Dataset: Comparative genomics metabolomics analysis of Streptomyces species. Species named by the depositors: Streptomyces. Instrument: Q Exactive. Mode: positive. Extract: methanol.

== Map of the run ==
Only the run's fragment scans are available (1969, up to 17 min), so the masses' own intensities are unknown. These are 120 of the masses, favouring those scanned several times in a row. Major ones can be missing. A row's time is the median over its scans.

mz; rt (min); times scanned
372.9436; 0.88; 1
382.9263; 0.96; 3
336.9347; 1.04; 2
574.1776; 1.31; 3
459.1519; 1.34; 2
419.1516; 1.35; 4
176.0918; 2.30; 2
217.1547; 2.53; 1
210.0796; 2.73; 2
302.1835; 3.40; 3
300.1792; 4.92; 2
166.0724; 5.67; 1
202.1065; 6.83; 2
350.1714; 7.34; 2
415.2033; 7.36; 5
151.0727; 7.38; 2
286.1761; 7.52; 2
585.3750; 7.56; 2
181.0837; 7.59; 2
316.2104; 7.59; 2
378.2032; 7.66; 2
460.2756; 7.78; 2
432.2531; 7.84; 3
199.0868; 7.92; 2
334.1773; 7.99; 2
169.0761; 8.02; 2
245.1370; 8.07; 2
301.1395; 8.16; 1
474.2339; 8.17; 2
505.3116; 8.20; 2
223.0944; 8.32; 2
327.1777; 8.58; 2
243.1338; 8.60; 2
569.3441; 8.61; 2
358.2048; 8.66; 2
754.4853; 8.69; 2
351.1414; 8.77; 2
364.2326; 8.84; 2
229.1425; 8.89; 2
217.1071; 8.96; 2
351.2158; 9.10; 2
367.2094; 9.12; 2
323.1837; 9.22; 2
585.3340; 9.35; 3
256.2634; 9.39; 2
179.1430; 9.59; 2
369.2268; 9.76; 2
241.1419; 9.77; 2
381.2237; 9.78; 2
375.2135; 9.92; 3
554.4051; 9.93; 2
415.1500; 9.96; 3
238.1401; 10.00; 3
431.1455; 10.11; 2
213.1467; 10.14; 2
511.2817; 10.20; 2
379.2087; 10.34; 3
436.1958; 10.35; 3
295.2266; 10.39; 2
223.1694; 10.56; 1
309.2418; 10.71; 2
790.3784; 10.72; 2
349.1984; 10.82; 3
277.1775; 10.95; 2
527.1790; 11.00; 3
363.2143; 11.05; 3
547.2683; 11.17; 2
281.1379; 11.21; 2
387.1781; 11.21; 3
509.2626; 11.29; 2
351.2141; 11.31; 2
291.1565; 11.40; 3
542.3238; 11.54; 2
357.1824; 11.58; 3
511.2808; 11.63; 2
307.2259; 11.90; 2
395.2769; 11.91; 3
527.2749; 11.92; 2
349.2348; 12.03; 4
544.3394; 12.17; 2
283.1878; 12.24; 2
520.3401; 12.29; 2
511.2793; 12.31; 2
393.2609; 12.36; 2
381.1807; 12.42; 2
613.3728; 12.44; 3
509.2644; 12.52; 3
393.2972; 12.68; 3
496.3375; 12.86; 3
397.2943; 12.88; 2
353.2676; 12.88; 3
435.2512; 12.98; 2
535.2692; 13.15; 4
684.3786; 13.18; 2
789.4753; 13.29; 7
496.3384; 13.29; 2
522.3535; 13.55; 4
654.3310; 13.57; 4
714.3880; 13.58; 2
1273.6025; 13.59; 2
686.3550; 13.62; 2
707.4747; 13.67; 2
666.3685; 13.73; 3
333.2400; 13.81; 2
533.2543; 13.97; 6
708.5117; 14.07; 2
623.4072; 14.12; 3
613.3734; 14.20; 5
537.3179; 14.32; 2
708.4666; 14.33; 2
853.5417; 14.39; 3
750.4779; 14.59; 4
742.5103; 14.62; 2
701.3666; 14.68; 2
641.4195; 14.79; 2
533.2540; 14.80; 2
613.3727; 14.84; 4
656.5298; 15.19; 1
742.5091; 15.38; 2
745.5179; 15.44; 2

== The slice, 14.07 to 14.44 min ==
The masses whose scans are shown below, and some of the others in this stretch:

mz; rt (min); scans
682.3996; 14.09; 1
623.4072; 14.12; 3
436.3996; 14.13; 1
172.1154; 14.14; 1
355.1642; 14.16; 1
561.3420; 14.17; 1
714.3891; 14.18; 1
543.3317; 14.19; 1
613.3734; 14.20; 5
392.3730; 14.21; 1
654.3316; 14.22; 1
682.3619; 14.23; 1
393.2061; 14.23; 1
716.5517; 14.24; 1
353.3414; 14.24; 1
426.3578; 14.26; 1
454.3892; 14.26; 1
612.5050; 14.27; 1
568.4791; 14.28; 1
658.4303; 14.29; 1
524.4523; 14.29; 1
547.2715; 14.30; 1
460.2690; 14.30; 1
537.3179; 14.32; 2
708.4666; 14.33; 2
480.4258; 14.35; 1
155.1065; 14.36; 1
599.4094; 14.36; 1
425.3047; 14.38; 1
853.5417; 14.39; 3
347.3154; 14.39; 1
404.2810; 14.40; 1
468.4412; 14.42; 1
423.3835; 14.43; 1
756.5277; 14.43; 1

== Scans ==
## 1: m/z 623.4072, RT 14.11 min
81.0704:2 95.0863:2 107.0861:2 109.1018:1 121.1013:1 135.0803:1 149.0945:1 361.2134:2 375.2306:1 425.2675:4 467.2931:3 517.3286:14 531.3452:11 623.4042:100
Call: Fragments with one fitting formula: 135.0803 C9H11O+, 121.1013 C9H13+, 109.1018 C8H13+, 107.0861 C8H11+, 81.0704 C6H9+. No confident formula. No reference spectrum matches.

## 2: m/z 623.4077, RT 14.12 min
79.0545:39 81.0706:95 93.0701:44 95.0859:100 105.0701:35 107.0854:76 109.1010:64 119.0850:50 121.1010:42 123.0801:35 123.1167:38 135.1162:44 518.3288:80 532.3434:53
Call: C40H56NaO4+; most likely C40H56O4 as [M+Na]+. No structure assigned. A better scan would help confirm this. Estimated probability 0.87.
Fragment ions:
- 135.1162 C10H15+
- 123.1167 C9H15+
- 123.0801 C8H11O+
- 121.1010 C9H13+
- 119.0850 C9H11+
- 109.1010 C8H13+
- 107.0854 C8H11+
- 105.0701 C8H9+
- 95.0859 C7H11+
- 93.0701 C7H9+
- 81.0706 C6H9+
- 79.0545 C6H7+
Chance of each structure for C40H56O4 [M+Na]+:
- violaxanthin, CC(C=CC=C(C)C=CC12OC1(C)CC(O)CC2(C)C)=CC=CC=C(C)C=CC=C(C)C=CC12OC1(C)CC(O)CC2(C)C 0.05
- capsorubin, CC(C=CC=C(C)C=CC(=O)C1(C)CC(O)CC1(C)C)=CC=CC=C(C)C=CC=C(C)C=CC(=O)C1(C)CC(O)CC1(C)C 0.04
- 9'-cis-neoxanthin, CC(C=C=C1C(C)(C)CC(O)CC1(C)O)=CC=CC(C)=CC=CC=C(C)C=CC=C(C)C=CC12OC1(C)CC(O)CC2(C)C 0.03
- other 0.88

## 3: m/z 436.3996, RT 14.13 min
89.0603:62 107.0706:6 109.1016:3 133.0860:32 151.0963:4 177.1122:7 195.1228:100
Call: Tentatively 2-[2-[2-(2-hexadecoxyethoxy)ethoxy]ethoxy]ethanol, CCCCCCCCCCCCCCCCOCCOCCOCCOCCO or a related isomer (C24H50O5, [M+NH4]+). Estimated probability 0.51. Likely class: Organooxygen compounds.
Fragment ions:
- 195.1228 C8H19O5+
- 151.0963 C6H15O4+
- 107.0706 C4H11O3+

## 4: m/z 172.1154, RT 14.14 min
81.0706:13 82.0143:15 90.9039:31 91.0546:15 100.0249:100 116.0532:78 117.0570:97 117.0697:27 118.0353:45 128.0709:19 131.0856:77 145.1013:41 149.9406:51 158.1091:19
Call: Tentative composition C9H18NS+. The call may need more than this one scan. Much of the strong signal is not assigned to this ion.

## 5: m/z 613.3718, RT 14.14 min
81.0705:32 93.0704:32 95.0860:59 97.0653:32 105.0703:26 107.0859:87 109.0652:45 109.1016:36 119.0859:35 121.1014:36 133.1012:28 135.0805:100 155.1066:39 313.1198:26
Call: Level 3: related to the [M+H]+ ion of carbenoxolone, CC1(C(=O)O)CCC2(C)CCC3(C)C(=CC(=O)C4C5(C)CCC(OC(=O)CCC(=O)O)C(C)(C)C5CCC43C)C2C1, with +C2H2O (+42.0106 Da). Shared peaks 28, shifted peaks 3. That gives C36H52O8 ([M+H]+). The link is tentative.
Fragment ions:
- 135.0805 C9H11O+
- 133.1012 C10H13+
- 121.1014 C9H13+
- 119.0859 C9H11+
- 109.1016 C8H13+
- 109.0652 C7H9O+
- 107.0859 C8H11+
- 105.0703 C8H9+
- 97.0653 C6H9O+
- 95.0860 C7H11+
- 93.0704 C7H9+
- 81.0705 C6H9+

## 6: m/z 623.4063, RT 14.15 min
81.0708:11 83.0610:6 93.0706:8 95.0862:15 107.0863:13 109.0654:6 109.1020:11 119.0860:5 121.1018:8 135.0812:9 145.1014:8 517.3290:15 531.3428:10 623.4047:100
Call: Fragments with one fitting formula: 145.1014 C11H13+, 135.0812 C9H11O+, 121.1018 C9H13+, 119.0860 C9H11+, 109.0654 C7H9O+, 95.0862 C7H11+, 83.0610 C4H7N2+. No confident formula. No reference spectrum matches.

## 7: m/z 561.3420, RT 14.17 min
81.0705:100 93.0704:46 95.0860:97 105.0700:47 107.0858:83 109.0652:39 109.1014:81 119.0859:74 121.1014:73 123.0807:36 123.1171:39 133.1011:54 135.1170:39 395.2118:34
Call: Ion formula C32H49O8+; adduct and structure open. Estimated probability 1.00.
Fragment ions:
- 135.1170 C10H15+
- 133.1011 C10H13+
- 123.1171 C9H15+
- 123.0807 C8H11O+
- 121.1014 C9H13+
- 119.0859 C9H11+
- 109.1014 C8H13+
- 109.0652 C7H9O+
- 107.0858 C8H11+
- 105.0700 C8H9+
- 95.0860 C7H11+
- 93.0704 C7H9+
- 81.0705 C6H9+

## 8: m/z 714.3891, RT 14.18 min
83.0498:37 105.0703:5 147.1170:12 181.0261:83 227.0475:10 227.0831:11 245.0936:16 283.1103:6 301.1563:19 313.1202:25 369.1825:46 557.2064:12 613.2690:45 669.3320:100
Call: Losses from the precursor: C2H7N to 669.3320. Fragments with one fitting formula: 147.1170 C11H15+, 83.0498 C5H7O+. No confident formula. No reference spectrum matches.

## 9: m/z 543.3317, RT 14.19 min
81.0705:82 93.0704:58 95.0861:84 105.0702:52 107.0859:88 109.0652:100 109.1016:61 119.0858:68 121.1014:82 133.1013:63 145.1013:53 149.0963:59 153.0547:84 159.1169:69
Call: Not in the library, but it fragments like carbenoxolone (CC1(C(=O)O)CCC2(C)CCC3(C)C(=CC(=O)C4C5(C)CCC(OC(=O)CCC(=O)O)C(C)(C)C5CCC43C)C2C1) offset by -28.0313 = -C2H4. 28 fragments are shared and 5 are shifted. That gives C32H46O7 ([M+H]+). The scaffold is a hypothesis.
Fragment ions:
- 159.1169 C12H15+
- 149.0963 C10H13O+
- 145.1013 C11H13+
- 133.1013 C10H13+
- 121.1014 C9H13+
- 119.0858 C9H11+
- 109.1016 C8H13+
- 109.0652 C7H9O+
- 107.0859 C8H11+
- 105.0702 C8H9+
- 95.0861 C7H11+
- 93.0704 C7H9+
- 81.0705 C6H9+

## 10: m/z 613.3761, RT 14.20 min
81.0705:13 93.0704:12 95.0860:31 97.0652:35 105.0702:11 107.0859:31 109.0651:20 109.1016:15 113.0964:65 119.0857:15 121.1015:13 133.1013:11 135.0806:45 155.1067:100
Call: Tentative composition C36H53O8+. A better scan would help confirm this. Estimated probability 0.76.
Fragment ions:
- 155.1067 C9H15O2+
- 135.0806 C9H11O+
- 133.1013 C10H13+
- 121.1015 C9H13+
- 119.0857 C9H11+
- 113.0964 C7H13O+
- 109.1016 C8H13+
- 109.0651 C7H9O+
- 107.0859 C8H11+
- 105.0702 C8H9+
- 97.0652 C6H9O+
- 95.0860 C7H11+
- 93.0704 C7H9+
- 81.0705 C6H9+

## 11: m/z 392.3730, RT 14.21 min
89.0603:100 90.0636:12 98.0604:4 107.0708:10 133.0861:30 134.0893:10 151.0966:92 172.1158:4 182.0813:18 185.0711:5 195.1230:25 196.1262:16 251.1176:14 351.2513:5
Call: C22H50NO4+; most likely C22H46O4 as [M+NH4]+. No structure assigned. Estimated probability 0.92. Likely class: Organooxygen compounds.
Fragment ions:
- 151.0966 C6H15O4+
- 107.0708 C4H11O3+
Chance of each structure for C22H46O4 [M+NH4]+:
- 2-[2-(2-hexadecoxyethoxy)ethoxy]ethanol, CCCCCCCCCCCCCCCCOCCOCCOCCO 0.50
- other 0.50

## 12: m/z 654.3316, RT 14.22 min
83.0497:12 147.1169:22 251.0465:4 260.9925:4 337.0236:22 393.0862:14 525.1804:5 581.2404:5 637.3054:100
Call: Tentatively CC(C)(C)c1ccc(OP2(=O)OCC3(CO2)COP(=O)(Oc2ccc(C(C)(C)C)cc2C(C)(C)C)OC3)c(C(C)(C)C)c1 (C33H50O8P2, [M+NH4]+). Estimated probability 0.61.
Fragment ions:
- 637.3054 C33H51O8P2+ (loss of NH3)
- 525.1804 C25H35O8P2+ (loss of C8H19N)
- 393.0862 C15H23O8P2+
- 337.0236 C11H15O8P2+
- 260.9925 C5H11O8P2+
- 147.1169 C11H15+
- 83.0497 C5H7O+
Chance of each structure for C33H50O8P2 [M+NH4]+:
- CC(C)(C)c1ccc(OP2(=O)OCC3(CO2)COP(=O)(Oc2ccc(C(C)(C)C)cc2C(C)(C)C)OC3)c(C(C)(C)C)c1 0.61
- other 0.39

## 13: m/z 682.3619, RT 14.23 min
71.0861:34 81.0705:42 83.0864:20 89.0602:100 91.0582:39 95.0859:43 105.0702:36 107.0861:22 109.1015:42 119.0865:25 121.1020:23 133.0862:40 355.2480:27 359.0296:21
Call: Fragments with one fitting formula: 133.0862 C6H13O3+, 109.1015 C8H13+, 107.0861 C8H11+, 105.0702 C8H9+, 95.0859 C7H11+, 89.0602 C4H9O2+, 81.0705 C6H9+, 71.0861 C5H11+. No confident formula. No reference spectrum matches.

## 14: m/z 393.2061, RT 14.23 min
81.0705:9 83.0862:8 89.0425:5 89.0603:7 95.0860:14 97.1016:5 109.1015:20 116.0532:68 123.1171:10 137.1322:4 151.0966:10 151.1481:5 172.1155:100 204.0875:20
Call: C18H37N2OS3+; most likely C18H36N2OS3 as [M+H]+. No structure assigned. Estimated probability 0.71.
Fragment ions:
- 204.0875 C9H18NS2+ (loss of C9H19NOS)
- 172.1155 C9H18NS+
- 151.1481 C11H19+
- 137.1322 C10H17+
- 123.1171 C9H15+
- 116.0532 C5H10NS+
- 109.1015 C8H13+
- 97.1016 C7H13+
- 95.0860 C7H11+
- 89.0425 C4H9S+
- 83.0862 C6H11+
- 81.0705 C6H9+
Chance of each structure for C18H36N2OS3 [M+H]+:
- CCCCN(CCCC)C(=O)SSC(=S)N(CCCC)CCCC (in silico) 0.10
- CCCCN(CCCC)C(=S)S(=O)C(=S)N(CCCC)CCCC (in silico) 0.05
- other 0.85

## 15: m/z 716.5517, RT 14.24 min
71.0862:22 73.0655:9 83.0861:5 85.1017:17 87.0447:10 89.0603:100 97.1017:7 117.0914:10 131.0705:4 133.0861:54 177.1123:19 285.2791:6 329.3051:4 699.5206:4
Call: Tentatively CCCCCCCCCCCCCCOCCOCCOCCOCCOCCOCCOCCOCCOCCOCCOCCO or a related isomer (C36H74O12, [M+NH4]+). Estimated probability 0.54. Likely class: Organooxygen compounds.
Fragment ions:
- 329.3051 C20H41O3+
- 285.2791 C18H37O2+
- 177.1123 C8H17O4+
- 133.0861 C6H13O3+
- 117.0914 C6H13O2+
- 97.1017 C7H13+
- 89.0603 C4H9O2+
- 87.0447 C4H7O2+
- 85.1017 C6H13+
- 83.0861 C6H11+
- 73.0655 C4H9O+
- 71.0862 C5H11+

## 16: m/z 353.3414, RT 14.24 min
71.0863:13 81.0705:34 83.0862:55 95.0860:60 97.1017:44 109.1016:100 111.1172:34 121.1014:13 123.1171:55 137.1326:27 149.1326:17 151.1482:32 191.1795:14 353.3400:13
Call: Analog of FA 22:1; mass difference +14.0157, +CH2. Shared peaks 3, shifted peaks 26. Ion C23H45O2+, neutral C23H44O2. Suggests one more CH2 (methylated form or homolog). The formula is firmer than the structure.
Fragment ions:
- 353.3400 C23H45O2+ (precursor)
- 191.1795 C14H23+
- 151.1482 C11H19+
- 149.1326 C11H17+
- 137.1326 C10H17+
- 123.1171 C9H15+
- 121.1014 C9H13+
- 111.1172 C8H15+
- 109.1016 C8H13+
- 97.1017 C7H13+
- 95.0860 C7H11+
- 83.0862 C6H11+
- 81.0705 C6H9+
- 71.0863 C5H11+

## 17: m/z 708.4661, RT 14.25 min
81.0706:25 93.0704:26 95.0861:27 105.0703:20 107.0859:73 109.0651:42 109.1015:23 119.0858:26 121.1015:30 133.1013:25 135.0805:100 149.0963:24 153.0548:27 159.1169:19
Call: Fragments with one fitting formula: 159.1169 C12H15+, 153.0548 C8H9O3+, 149.0963 C10H13O+, 135.0805 C9H11O+, 133.1013 C10H13+, 121.1015 C9H13+, 119.0858 C9H11+, 109.1015 C8H13+, 109.0651 C7H9O+, 107.0859 C8H11+, 105.0703 C8H9+, 95.0861 C7H11+, 93.0704 C7H9+, 81.0706 C6H9+. Candidate ion formulas, none certain: C39H66NO10+ 0.24; C37H67NNaO10+ 0.11. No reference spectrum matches. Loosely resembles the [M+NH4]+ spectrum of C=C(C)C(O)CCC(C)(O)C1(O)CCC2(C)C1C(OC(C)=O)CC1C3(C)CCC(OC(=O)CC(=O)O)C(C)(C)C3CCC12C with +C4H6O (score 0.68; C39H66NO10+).

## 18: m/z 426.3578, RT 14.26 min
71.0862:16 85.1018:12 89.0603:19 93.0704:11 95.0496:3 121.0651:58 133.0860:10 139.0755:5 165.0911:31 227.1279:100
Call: C25H48NO4+; most likely C25H44O4 as [M+NH4]+. No structure assigned. Estimated probability 0.84.
Fragment ions:
- 227.1279 C12H19O4+ (loss of C13H29N)
- 165.0911 C10H13O2+
- 139.0755 C8H11O2+
- 121.0651 C8H9O+
- 93.0704 C7H9+
- 85.1018 C6H13+
- 71.0862 C5H11+

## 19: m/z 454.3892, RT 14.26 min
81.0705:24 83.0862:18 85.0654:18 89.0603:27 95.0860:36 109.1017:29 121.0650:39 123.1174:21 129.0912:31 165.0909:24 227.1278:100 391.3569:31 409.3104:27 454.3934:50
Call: Fragments with one fitting formula: 129.0912 C7H13O2+, 123.1174 C9H15+, 121.0650 C8H9O+, 109.1017 C8H13+, 95.0860 C7H11+, 89.0603 C4H9O2+, 85.0654 C5H9O+, 83.0862 C6H11+, 81.0705 C6H9+. No confident formula. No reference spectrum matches.

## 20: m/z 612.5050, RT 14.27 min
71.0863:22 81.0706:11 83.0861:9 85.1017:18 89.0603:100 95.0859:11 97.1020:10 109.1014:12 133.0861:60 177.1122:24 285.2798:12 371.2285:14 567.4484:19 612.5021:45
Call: Tentatively CCCCCCCCCCCCCCCCOCCOCCOCCOCCOCCOCCOCCOCCO or a related isomer (C32H66O9, [M+NH4]+). Estimated probability 0.52. Likely class: Organooxygen compounds.
Fragment ions:
- 612.5021 C32H70NO9+ (precursor)
- 567.4484 C30H63O9+ (loss of C2H7N)
- 371.2285 C16H35O9+
- 285.2798 C18H37O2+
- 109.1014 C8H13+
- 97.1020 C7H13+
- 95.0859 C7H11+
- 85.1017 C6H13+
- 83.0861 C6H11+
- 81.0706 C6H9+
- 71.0863 C5H11+
Chance of each structure for C32H66O9 [M+NH4]+:
- CCCCCCCCCCCCCCCCOCCOCCOCCOCCOCCOCCOCCOCCO 0.38
- other 0.62

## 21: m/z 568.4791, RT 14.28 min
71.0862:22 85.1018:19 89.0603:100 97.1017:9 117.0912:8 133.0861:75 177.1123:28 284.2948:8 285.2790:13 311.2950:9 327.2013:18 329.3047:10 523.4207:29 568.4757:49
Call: Tentatively CCCCCCCCCCCCCCCCOCCOCCOCCOCCOCCOCCOCCO or a related isomer (C30H62O8, [M+NH4]+). Estimated probability 0.61. Likely class: Organooxygen compounds. A better scan would help confirm this.
Fragment ions:
- 568.4757 C30H66NO8+ (precursor)
- 523.4207 C28H59O8+ (loss of C2H7N)
- 327.2013 C14H31O8+
- 311.2950 C20H39O2+
- 285.2790 C18H37O2+
- 284.2948 C18H38NO+
- 117.0912 C6H13O2+
- 97.1017 C7H13+
- 85.1018 C6H13+
- 71.0862 C5H11+

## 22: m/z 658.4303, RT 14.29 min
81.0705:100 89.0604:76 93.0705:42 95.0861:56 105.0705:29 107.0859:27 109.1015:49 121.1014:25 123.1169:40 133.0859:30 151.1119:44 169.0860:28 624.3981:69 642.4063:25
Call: Tentative composition C38H60NO8+. Estimated probability 0.63.
Fragment ions:
- 169.0860 C9H13O3+
- 151.1119 C10H15O+
- 123.1169 C9H15+
- 121.1014 C9H13+
- 109.1015 C8H13+
- 107.0859 C8H11+
- 105.0705 C8H9+
- 95.0861 C7H11+
- 93.0705 C7H9+
- 81.0705 C6H9+

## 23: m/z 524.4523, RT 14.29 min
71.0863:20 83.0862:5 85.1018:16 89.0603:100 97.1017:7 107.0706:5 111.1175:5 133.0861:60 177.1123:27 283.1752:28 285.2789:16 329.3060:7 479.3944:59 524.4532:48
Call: C28H62NO7+; most likely C28H58O7 as [M+NH4]+. No structure assigned. Estimated probability 0.85.
Fragment ions:
- 524.4532 C28H62NO7+ (precursor)
- 479.3944 C26H55O7+ (loss of C2H7N)
- 285.2789 C18H37O2+
- 283.1752 C12H27O7+
- 111.1175 C8H15+
- 107.0706 C4H11O3+
- 97.1017 C7H13+
- 85.1018 C6H13+
- 83.0862 C6H11+
- 71.0863 C5H11+
Chance of each structure for C28H58O7 [M+NH4]+:
- CCCCCCCCCCCCCCCCOCCOCCOCCOCCOCCOCCO 0.50
- other 0.50

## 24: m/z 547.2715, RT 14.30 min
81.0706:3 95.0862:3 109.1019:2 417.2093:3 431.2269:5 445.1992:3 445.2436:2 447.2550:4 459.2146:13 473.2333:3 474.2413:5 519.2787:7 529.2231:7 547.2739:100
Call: Losses from the precursor: CO to 519.2787. Fragments with one fitting formula: 109.1019 C8H13+, 95.0862 C7H11+, 81.0706 C6H9+. No confident formula. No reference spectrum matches.

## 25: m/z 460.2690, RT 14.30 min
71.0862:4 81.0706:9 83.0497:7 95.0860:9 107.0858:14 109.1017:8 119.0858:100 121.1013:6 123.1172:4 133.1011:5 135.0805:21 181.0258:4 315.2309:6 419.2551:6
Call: C25H35N5NaO2+; most likely C25H35N5O2 as [M+Na]+. No structure assigned. A better scan would help confirm this. Estimated probability 0.74.
Fragment ions:
- 181.0258 C10H6NaO2+
- 135.0805 C9H11O+
- 133.1011 C10H13+
- 123.1172 C9H15+
- 121.1013 C9H13+
- 119.0858 C9H11+
- 109.1017 C8H13+
- 107.0858 C8H11+
- 95.0860 C7H11+
- 83.0497 C5H7O+
- 81.0706 C6H9+
- 71.0862 C5H11+
Chance of each structure for C25H35N5O2 [M+Na]+:
- N=C(N)c1ccc(OCCCC2CCN(CCCOc3ccc(C(=N)N)cc3)CC2)cc1 0.12
- other 0.88

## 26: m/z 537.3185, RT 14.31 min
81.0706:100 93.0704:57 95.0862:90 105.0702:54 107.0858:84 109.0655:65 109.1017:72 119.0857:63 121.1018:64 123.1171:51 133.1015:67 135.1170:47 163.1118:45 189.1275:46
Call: Candidate ion formulas, none certain: C26H50O9P+ 0.62. The first would be C26H49O9P as [M+H]+. Assuming C26H50O9P+: assigned product ions: 189.1275 C13H17O+, 163.1118 C11H15O+, 135.1170 C10H15+, 133.1015 C10H13+, 123.1171 C9H15+, 121.1018 C9H13+, 119.0857 C9H11+, 109.1017 C8H13+, 109.0655 C7H9O+, 107.0858 C8H11+, 105.0702 C8H9+, 95.0862 C7H11+, 93.0704 C7H9+, 81.0706 C6H9+. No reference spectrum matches.

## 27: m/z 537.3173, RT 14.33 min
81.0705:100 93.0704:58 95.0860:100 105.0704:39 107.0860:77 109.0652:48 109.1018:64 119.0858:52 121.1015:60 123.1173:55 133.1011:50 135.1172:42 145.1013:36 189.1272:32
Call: Candidate ion formulas, none certain: C28H45N2O8+ 0.63. Assuming C28H45N2O8+: assigned ions: 189.1272 C13H17O+, 145.1013 C11H13+, 135.1172 C10H15+, 133.1011 C10H13+, 123.1173 C9H15+, 121.1015 C9H13+, 119.0858 C9H11+, 109.1018 C8H13+, 109.0652 C7H9O+, 107.0860 C8H11+, 105.0704 C8H9+, 95.0860 C7H11+, 93.0704 C7H9+, 81.0705 C6H9+. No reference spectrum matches.

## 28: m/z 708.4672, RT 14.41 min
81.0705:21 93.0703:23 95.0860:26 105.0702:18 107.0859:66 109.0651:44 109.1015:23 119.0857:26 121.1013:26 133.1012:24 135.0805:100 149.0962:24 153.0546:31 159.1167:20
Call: Candidate ion formulas, none certain: C39H66NO10+ 0.68. Assuming C39H66NO10+: peaks explained: 159.1167 C12H15+, 153.0546 C8H9O3+, 149.0962 C10H13O+, 135.0805 C9H11O+, 133.1012 C10H13+, 121.1013 C9H13+, 119.0857 C9H11+, 109.1015 C8H13+, 109.0651 C7H9O+, 107.0859 C8H11+, 105.0702 C8H9+, 95.0860 C7H11+, 93.0703 C7H9+, 81.0705 C6H9+. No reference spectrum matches. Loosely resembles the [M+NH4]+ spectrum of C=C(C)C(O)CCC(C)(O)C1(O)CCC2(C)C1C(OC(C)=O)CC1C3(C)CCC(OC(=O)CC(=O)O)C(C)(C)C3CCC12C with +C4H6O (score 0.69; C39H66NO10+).

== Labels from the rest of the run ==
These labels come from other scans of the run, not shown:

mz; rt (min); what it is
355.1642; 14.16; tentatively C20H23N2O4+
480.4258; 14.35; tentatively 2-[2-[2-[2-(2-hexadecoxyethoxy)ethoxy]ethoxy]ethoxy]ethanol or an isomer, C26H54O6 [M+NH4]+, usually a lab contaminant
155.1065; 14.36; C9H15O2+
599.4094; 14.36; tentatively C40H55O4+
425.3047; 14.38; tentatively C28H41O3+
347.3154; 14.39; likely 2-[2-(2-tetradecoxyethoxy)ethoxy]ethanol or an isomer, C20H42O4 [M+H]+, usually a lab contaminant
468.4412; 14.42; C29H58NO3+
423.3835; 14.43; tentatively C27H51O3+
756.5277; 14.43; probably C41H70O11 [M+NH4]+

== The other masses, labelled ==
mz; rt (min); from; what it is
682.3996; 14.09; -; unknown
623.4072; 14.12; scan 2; probably C40H56O4 [M+Na]+
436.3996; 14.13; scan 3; tentatively 2-[2-[2-(2-hexadecoxyethoxy)ethoxy]ethoxy]ethanol or an isomer, C24H50O5 [M+NH4]+, usually a lab contaminant
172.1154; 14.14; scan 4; tentatively C9H18NS+ (the spectrum may be mixed)
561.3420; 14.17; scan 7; C32H49O8+
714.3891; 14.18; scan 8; unknown
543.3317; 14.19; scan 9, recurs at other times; probably C32H46O7 [M+H]+ (perhaps background, or a peak's tail)
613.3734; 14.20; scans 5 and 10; probably C36H52O8 [M+H]+
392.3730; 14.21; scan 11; probably C22H46O4 [M+NH4]+, in a PEG-type series, so probably a contaminant
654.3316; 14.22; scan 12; tentatively CC(C)(C)c1ccc(OP2(=O)OCC3(CO2)COP(=O)(Oc2ccc(C(C)(C)C)cc2C(C)(C)C)OC3)c(C(C)(C)C)c1, C33H50O8P2 [M+NH4]+, usually a lab contaminant
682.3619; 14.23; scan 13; unknown
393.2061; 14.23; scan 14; probably C18H36N2OS3 [M+H]+
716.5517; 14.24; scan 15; tentatively CCCCCCCCCCCCCCOCCOCCOCCOCCOCCOCCOCCOCCOCCOCCOCCO or an isomer, C36H74O12 [M+NH4]+, usually a lab contaminant
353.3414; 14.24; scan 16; C23H45O2+
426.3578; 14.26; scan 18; probably C25H44O4 [M+NH4]+
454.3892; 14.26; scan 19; unknown
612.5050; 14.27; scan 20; tentatively CCCCCCCCCCCCCCCCOCCOCCOCCOCCOCCOCCOCCOCCO or an isomer, C32H66O9 [M+NH4]+, usually a lab contaminant
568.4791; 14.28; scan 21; tentatively CCCCCCCCCCCCCCCCOCCOCCOCCOCCOCCOCCOCCO or an isomer, C30H62O8 [M+NH4]+, usually a lab contaminant
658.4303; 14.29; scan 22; tentatively C38H60NO8+
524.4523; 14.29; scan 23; probably C28H58O7 [M+NH4]+, in a PEG-type series, so probably a contaminant
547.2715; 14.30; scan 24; unknown
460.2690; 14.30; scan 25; probably C25H35N5O2 [M+Na]+
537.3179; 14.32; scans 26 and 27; unknown
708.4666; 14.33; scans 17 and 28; unknown
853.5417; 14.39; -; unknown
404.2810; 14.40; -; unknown